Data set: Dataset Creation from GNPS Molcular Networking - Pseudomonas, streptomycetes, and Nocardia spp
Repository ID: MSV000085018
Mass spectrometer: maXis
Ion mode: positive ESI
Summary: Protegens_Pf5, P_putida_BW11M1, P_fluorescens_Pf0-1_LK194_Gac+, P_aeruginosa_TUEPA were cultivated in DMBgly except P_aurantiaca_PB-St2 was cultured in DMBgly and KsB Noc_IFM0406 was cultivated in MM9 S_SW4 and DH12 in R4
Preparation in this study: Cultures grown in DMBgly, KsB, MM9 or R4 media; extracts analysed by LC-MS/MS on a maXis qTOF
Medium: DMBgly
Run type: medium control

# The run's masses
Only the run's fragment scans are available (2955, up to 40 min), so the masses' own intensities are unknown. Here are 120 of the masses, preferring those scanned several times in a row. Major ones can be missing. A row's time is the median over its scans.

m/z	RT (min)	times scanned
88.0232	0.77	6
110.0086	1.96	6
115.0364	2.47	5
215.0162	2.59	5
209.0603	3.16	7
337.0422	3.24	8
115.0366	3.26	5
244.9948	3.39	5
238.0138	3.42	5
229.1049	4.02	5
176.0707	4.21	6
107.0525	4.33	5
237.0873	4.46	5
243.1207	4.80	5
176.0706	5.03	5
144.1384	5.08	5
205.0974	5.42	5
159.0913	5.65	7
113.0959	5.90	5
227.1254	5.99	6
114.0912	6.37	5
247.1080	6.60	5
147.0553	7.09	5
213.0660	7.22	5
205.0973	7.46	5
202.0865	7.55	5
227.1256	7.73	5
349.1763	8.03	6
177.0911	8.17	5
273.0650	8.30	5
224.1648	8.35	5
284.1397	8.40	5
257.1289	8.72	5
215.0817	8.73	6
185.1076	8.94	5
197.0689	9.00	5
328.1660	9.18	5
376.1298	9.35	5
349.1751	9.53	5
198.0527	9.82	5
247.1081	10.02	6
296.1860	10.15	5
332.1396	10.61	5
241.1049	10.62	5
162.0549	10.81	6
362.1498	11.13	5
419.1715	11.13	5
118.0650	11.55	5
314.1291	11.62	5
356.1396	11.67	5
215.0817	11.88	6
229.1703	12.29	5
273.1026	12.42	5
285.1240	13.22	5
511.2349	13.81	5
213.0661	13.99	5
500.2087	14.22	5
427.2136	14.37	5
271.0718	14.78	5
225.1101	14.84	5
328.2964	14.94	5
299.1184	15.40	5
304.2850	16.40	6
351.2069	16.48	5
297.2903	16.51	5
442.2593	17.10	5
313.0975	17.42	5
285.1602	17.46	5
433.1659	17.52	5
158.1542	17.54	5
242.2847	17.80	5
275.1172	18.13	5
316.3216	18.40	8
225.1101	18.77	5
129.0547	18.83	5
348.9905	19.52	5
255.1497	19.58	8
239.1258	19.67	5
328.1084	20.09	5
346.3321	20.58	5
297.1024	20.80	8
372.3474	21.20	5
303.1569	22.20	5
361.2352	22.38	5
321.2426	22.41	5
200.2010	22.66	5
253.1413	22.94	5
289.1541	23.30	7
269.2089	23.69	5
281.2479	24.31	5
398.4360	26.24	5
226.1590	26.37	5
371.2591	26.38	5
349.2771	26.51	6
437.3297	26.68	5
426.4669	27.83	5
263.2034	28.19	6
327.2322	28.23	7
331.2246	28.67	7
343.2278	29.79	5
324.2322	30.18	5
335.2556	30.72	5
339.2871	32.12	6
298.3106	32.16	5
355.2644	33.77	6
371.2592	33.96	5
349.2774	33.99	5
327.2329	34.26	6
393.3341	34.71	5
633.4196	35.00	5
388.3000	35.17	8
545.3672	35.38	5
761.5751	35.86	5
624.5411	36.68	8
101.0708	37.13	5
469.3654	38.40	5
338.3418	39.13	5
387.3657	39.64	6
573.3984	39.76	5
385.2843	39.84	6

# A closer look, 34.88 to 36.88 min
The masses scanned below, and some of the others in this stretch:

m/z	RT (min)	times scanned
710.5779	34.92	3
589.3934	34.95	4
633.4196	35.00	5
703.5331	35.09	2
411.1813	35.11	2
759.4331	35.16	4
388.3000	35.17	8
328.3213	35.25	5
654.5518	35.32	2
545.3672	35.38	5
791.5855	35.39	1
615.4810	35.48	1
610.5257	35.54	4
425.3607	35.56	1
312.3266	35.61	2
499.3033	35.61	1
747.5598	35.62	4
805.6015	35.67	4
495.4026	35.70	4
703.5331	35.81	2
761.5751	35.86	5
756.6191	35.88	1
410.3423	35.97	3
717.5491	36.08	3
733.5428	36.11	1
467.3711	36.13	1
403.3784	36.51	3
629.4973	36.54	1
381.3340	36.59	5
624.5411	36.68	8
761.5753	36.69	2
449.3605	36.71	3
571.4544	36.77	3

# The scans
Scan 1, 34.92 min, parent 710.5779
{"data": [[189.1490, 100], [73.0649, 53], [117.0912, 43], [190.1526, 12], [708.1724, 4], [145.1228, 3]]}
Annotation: Best ion formula, uncertain: C38H80NO10+.
Peak assignments:
  73.0649: C4H9O+
  117.0912: C6H13O2+
  189.1490: C10H21O3+

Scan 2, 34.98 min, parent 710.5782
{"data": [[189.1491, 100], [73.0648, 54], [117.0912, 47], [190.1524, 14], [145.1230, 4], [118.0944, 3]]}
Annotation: Best ion formula, uncertain: C38H80NO10+.
Peak assignments:
  73.0648: C4H9O+
  117.0912: C6H13O2+
  189.1491: C10H21O3+

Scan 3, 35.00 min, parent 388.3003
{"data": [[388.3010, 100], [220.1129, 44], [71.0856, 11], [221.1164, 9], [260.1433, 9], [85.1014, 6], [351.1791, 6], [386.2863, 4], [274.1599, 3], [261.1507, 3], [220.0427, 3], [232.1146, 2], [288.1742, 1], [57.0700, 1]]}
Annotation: Likely formula C28H37N ([M+H]+, ion C28H38N+).
Peak assignments:
  71.0856: C5H11+
  85.1014: C6H13+
  220.1129: C16H14N+
  260.1433: C19H18N+
  274.1599: C20H20N+
  388.3010: C28H38N+ (precursor)

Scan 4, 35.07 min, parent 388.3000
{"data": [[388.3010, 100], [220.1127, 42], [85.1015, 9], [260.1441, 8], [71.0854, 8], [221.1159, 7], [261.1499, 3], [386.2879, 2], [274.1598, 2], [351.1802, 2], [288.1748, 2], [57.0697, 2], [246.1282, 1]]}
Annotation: Likely formula C28H37N ([M+H]+, ion C28H38N+).
Peak assignments:
  71.0854: C5H11+
  85.1015: C6H13+
  220.1127: C16H14N+
  260.1441: C19H18N+
  274.1598: C20H20N+
  288.1748: C21H22N+
  388.3010: C28H38N+ (precursor)

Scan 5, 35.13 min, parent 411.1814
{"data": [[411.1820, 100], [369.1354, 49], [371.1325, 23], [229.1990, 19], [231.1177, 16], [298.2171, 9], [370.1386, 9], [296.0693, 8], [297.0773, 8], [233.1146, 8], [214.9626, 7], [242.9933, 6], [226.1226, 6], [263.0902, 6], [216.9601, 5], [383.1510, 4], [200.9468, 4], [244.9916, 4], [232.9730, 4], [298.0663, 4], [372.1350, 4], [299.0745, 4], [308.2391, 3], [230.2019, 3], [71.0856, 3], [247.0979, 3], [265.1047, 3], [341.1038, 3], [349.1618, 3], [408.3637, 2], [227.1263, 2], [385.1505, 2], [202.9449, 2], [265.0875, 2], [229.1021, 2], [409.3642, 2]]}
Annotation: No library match. No formula scored well. Precursor loses C3H6 to 369.1354, C6H12O6 to 231.1177. By mass alone: 71.0856 C5H11+.

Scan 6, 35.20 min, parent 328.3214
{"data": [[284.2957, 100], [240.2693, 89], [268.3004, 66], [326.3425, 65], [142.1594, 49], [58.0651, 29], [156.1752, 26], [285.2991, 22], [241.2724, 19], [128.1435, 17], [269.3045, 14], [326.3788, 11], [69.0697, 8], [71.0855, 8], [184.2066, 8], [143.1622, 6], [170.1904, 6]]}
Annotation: Likely formula C20H41NO2 ([M+H]+, ion C20H42NO2+).
Peak assignments:
  58.0651: C3H8N+
  69.0697: C5H9+
  71.0855: C5H11+
  128.1435: C8H18N+
  142.1594: C9H20N+
  156.1752: C10H22N+
  170.1904: C11H24N+
  184.2066: C12H26N+
  240.2693: C16H34N+
  268.3004: C18H38N+
  284.2957: C18H38NO+

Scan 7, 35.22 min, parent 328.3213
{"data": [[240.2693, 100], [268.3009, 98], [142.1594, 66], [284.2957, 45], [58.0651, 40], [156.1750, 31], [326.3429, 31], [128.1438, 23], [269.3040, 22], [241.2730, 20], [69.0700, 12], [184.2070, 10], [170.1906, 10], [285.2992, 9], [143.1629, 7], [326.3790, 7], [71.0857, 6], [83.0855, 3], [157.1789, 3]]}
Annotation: Likely formula C20H41NO2 ([M+H]+, ion C20H42NO2+).
Peak assignments:
  58.0651: C3H8N+
  69.0700: C5H9+
  71.0857: C5H11+
  128.1438: C8H18N+
  142.1594: C9H20N+
  156.1750: C10H22N+
  170.1906: C11H24N+
  184.2070: C12H26N+
  240.2693: C16H34N+
  268.3009: C18H38N+
  284.2957: C18H38NO+

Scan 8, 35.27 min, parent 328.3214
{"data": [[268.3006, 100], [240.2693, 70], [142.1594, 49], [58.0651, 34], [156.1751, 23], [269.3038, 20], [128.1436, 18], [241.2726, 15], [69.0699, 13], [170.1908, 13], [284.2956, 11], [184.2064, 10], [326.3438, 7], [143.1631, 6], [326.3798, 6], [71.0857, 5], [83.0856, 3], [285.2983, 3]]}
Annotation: Likely formula C20H41NO2 ([M+H]+, ion C20H42NO2+).
Peak assignments:
  58.0651: C3H8N+
  69.0699: C5H9+
  71.0857: C5H11+
  128.1436: C8H18N+
  142.1594: C9H20N+
  156.1751: C10H22N+
  170.1908: C11H24N+
  184.2064: C12H26N+
  240.2693: C16H34N+
  268.3006: C18H38N+
  284.2956: C18H38NO+

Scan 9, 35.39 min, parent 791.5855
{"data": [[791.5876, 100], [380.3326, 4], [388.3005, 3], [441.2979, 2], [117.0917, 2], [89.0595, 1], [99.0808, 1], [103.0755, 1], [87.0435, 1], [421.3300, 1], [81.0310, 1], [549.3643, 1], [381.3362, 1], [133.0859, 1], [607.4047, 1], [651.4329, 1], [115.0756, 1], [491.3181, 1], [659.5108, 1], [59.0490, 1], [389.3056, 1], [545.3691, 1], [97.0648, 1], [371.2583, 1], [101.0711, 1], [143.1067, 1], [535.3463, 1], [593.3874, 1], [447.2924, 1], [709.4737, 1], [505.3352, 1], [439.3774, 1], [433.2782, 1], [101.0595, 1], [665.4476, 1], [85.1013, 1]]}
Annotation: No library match. No formula scored well. By mass alone: 117.0917 C6H13O2+, 115.0756 C6H11O2+, 103.0755 C5H11O2+, 101.0711 C4H9N2O+, 99.0808 C6H11O+, 97.0648 C6H9O+, 89.0595 C4H9O2+, 87.0435 C4H7O2+, 85.1013 C6H13+, 59.0490 C3H7O+.

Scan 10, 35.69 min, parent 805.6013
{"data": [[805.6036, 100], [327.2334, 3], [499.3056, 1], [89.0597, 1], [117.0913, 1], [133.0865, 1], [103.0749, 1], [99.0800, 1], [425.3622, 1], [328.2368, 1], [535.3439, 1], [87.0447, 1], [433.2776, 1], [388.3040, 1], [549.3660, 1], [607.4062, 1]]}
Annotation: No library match. No formula scored well. By mass alone: 133.0865 C6H13O3+, 117.0913 C6H13O2+, 89.0597 C4H9O2+, 87.0447 C4H7O2+.

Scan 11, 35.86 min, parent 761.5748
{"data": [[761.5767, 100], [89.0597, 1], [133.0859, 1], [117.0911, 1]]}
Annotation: Best ion formula, uncertain: C40H82NaO11+.
Peak assignments:
  117.0911: C6H13O2+
  761.5767: C40H82NaO11+ (precursor)
Candidates for C40H82O11 [M+Na]+, with the chance of each:
  CCCCCCCCCCCCCCOCC(C)OCC(C)OCC(C)OCC(C)OCC(C)OCC(C)OCCOCCOCCOCCO, p=0.11
  CCCCCCCCCCCCCCCOCC(C)OCC(C)OCC(C)OCC(C)OCC(C)OCCOCCOCCOCCOCCO, p=0.05
  CCCCCCCCCCOC(C)COC(C)COC(C)COC(C)COC(C)COC(C)COC(C)COC(C)COC(C)COC(C)CO, p=0.03
  none of these, p=0.81

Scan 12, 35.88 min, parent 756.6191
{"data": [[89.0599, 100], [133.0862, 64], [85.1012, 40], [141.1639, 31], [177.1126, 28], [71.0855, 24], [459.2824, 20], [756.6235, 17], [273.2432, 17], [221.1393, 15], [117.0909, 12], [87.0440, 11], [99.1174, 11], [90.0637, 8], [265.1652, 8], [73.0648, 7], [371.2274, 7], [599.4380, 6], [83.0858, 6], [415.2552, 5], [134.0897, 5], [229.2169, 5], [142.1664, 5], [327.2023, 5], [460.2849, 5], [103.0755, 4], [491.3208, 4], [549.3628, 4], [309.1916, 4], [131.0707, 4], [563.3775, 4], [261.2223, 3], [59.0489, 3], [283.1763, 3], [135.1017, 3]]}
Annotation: Best ion formula, uncertain: C40H86NO11+.
Peak assignments:
  71.0855: C5H11+
  73.0648: C4H9O+
  83.0858: C6H11+
  85.1012: C6H13+
  87.0440: C4H7O2+
  99.1174: C7H15+
  103.0755: C5H11O2+
  117.0909: C6H13O2+
  141.1639: C10H21+
  229.2169: C14H29O2+
  265.1652: C12H25O6+
  273.2432: C16H33O3+
  327.2023: C14H31O8+
  371.2274: C16H35O9+
  415.2552: C18H39O10+
  459.2824: C20H43O11+
  599.4380: C30H63O11+
  756.6235: C40H86NO11+ (precursor)

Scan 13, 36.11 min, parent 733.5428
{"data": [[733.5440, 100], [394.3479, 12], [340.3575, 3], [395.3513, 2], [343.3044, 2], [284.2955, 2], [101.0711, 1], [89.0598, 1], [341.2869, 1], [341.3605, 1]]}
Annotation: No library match. No formula scored well. By mass alone: 101.0711 C4H9N2O+, 89.0598 C4H9O2+.

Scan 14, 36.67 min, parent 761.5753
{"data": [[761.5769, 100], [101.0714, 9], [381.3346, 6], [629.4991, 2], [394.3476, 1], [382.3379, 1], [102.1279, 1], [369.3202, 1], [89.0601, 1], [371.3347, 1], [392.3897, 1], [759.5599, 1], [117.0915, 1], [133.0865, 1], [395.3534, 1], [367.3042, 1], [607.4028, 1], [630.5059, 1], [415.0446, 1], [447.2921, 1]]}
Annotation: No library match. No formula scored well. By mass alone: 133.0865 C6H13O3+, 117.0915 C6H13O2+, 102.1279 C6H16N+, 101.0714 C4H9N2O+, 89.0601 C4H9O2+.

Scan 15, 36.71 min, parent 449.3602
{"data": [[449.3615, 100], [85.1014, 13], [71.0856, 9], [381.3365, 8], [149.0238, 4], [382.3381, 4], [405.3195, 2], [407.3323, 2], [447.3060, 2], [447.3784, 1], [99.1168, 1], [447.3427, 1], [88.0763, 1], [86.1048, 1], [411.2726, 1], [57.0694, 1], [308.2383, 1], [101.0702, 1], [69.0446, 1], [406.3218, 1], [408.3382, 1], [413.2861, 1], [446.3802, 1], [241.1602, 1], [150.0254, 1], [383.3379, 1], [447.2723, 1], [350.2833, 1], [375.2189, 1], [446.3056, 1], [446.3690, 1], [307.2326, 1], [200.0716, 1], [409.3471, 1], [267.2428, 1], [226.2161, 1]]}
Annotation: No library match. No formula scored well. By mass alone: 99.1168 C7H15+, 88.0763 C4H10NO+, 85.1014 C6H13+, 71.0856 C5H11+, 69.0446 C3H5N2+, 57.0694 C4H9+.

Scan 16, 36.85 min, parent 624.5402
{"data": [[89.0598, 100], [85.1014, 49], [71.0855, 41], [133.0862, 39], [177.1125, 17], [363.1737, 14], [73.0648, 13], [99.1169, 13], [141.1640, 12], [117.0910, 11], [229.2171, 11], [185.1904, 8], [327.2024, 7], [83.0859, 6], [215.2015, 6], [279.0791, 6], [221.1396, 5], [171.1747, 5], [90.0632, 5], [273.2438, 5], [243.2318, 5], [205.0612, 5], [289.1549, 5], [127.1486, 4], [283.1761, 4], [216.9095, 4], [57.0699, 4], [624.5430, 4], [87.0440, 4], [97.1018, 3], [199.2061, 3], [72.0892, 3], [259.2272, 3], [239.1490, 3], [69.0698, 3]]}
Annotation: [M+NH4]+ of C34H70O8; a weak lead is CCCCCCCCCCOCCOCCOCCOCCOCCOCCOCCOCCCCCCCCCC or something close to it. Likely class: Organooxygen compounds.
Peak assignments:
  57.0699: C4H9+
  71.0855: C5H11+
  73.0648: C4H9O+
  83.0859: C6H11+
  85.1014: C6H13+
  99.1169: C7H15+
  117.0910: C6H13O2+
  127.1486: C9H19+
  141.1640: C10H21+
  171.1747: C11H23O+
  185.1904: C12H25O+
  215.2015: C13H27O2+
  229.2171: C14H29O2+
  243.2318: C15H31O2+
  273.2438: C16H33O3+
  283.1761: C12H27O7+
  327.2024: C14H31O8+
  624.5430: C34H74NO8+ (precursor)
Candidates for C34H70O8 [M+NH4]+, with the chance of each:
  CCCCCCCCCCOCCOCCOCCOCCOCCOCCOCCOCCCCCCCCCC, p=0.42
  none of these, p=0.58

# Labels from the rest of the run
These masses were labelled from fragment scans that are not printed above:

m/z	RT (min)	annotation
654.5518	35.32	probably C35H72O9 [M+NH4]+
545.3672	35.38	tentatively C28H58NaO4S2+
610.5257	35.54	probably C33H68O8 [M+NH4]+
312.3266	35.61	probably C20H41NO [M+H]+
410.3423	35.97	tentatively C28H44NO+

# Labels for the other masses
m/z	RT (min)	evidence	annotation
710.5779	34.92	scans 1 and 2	tentatively C38H80NO10+
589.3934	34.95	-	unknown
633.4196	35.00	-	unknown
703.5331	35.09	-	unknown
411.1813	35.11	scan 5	unknown
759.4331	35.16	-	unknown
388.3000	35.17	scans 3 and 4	probably C28H37N [M+H]+
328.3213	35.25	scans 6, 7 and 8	probably C20H41NO2 [M+H]+
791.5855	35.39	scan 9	unknown
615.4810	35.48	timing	probably [M+Na]+ of the molecule that gives 610.5257 (C33H68O8)
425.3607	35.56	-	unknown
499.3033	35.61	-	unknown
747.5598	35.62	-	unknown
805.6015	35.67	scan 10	unknown
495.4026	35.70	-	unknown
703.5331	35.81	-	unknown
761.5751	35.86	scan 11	tentatively C40H82NaO11+
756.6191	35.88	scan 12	tentatively C40H86NO11+
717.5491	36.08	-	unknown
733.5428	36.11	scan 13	unknown
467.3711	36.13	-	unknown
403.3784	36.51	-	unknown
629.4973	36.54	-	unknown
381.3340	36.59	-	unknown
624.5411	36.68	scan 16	tentatively CCCCCCCCCCOCCOCCOCCOCCOCCOCCOCCOCCCCCCCCCC or an isomer, C34H70O8 [M+NH4]+, usually a lab contaminant
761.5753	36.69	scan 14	unknown
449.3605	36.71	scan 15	unknown
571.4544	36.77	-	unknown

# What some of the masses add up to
- At 35.54 min, 2 masses probably come from one molecule, C33H68O8: 610.5257 [M+NH4]+ and 615.4810 [M+Na]+.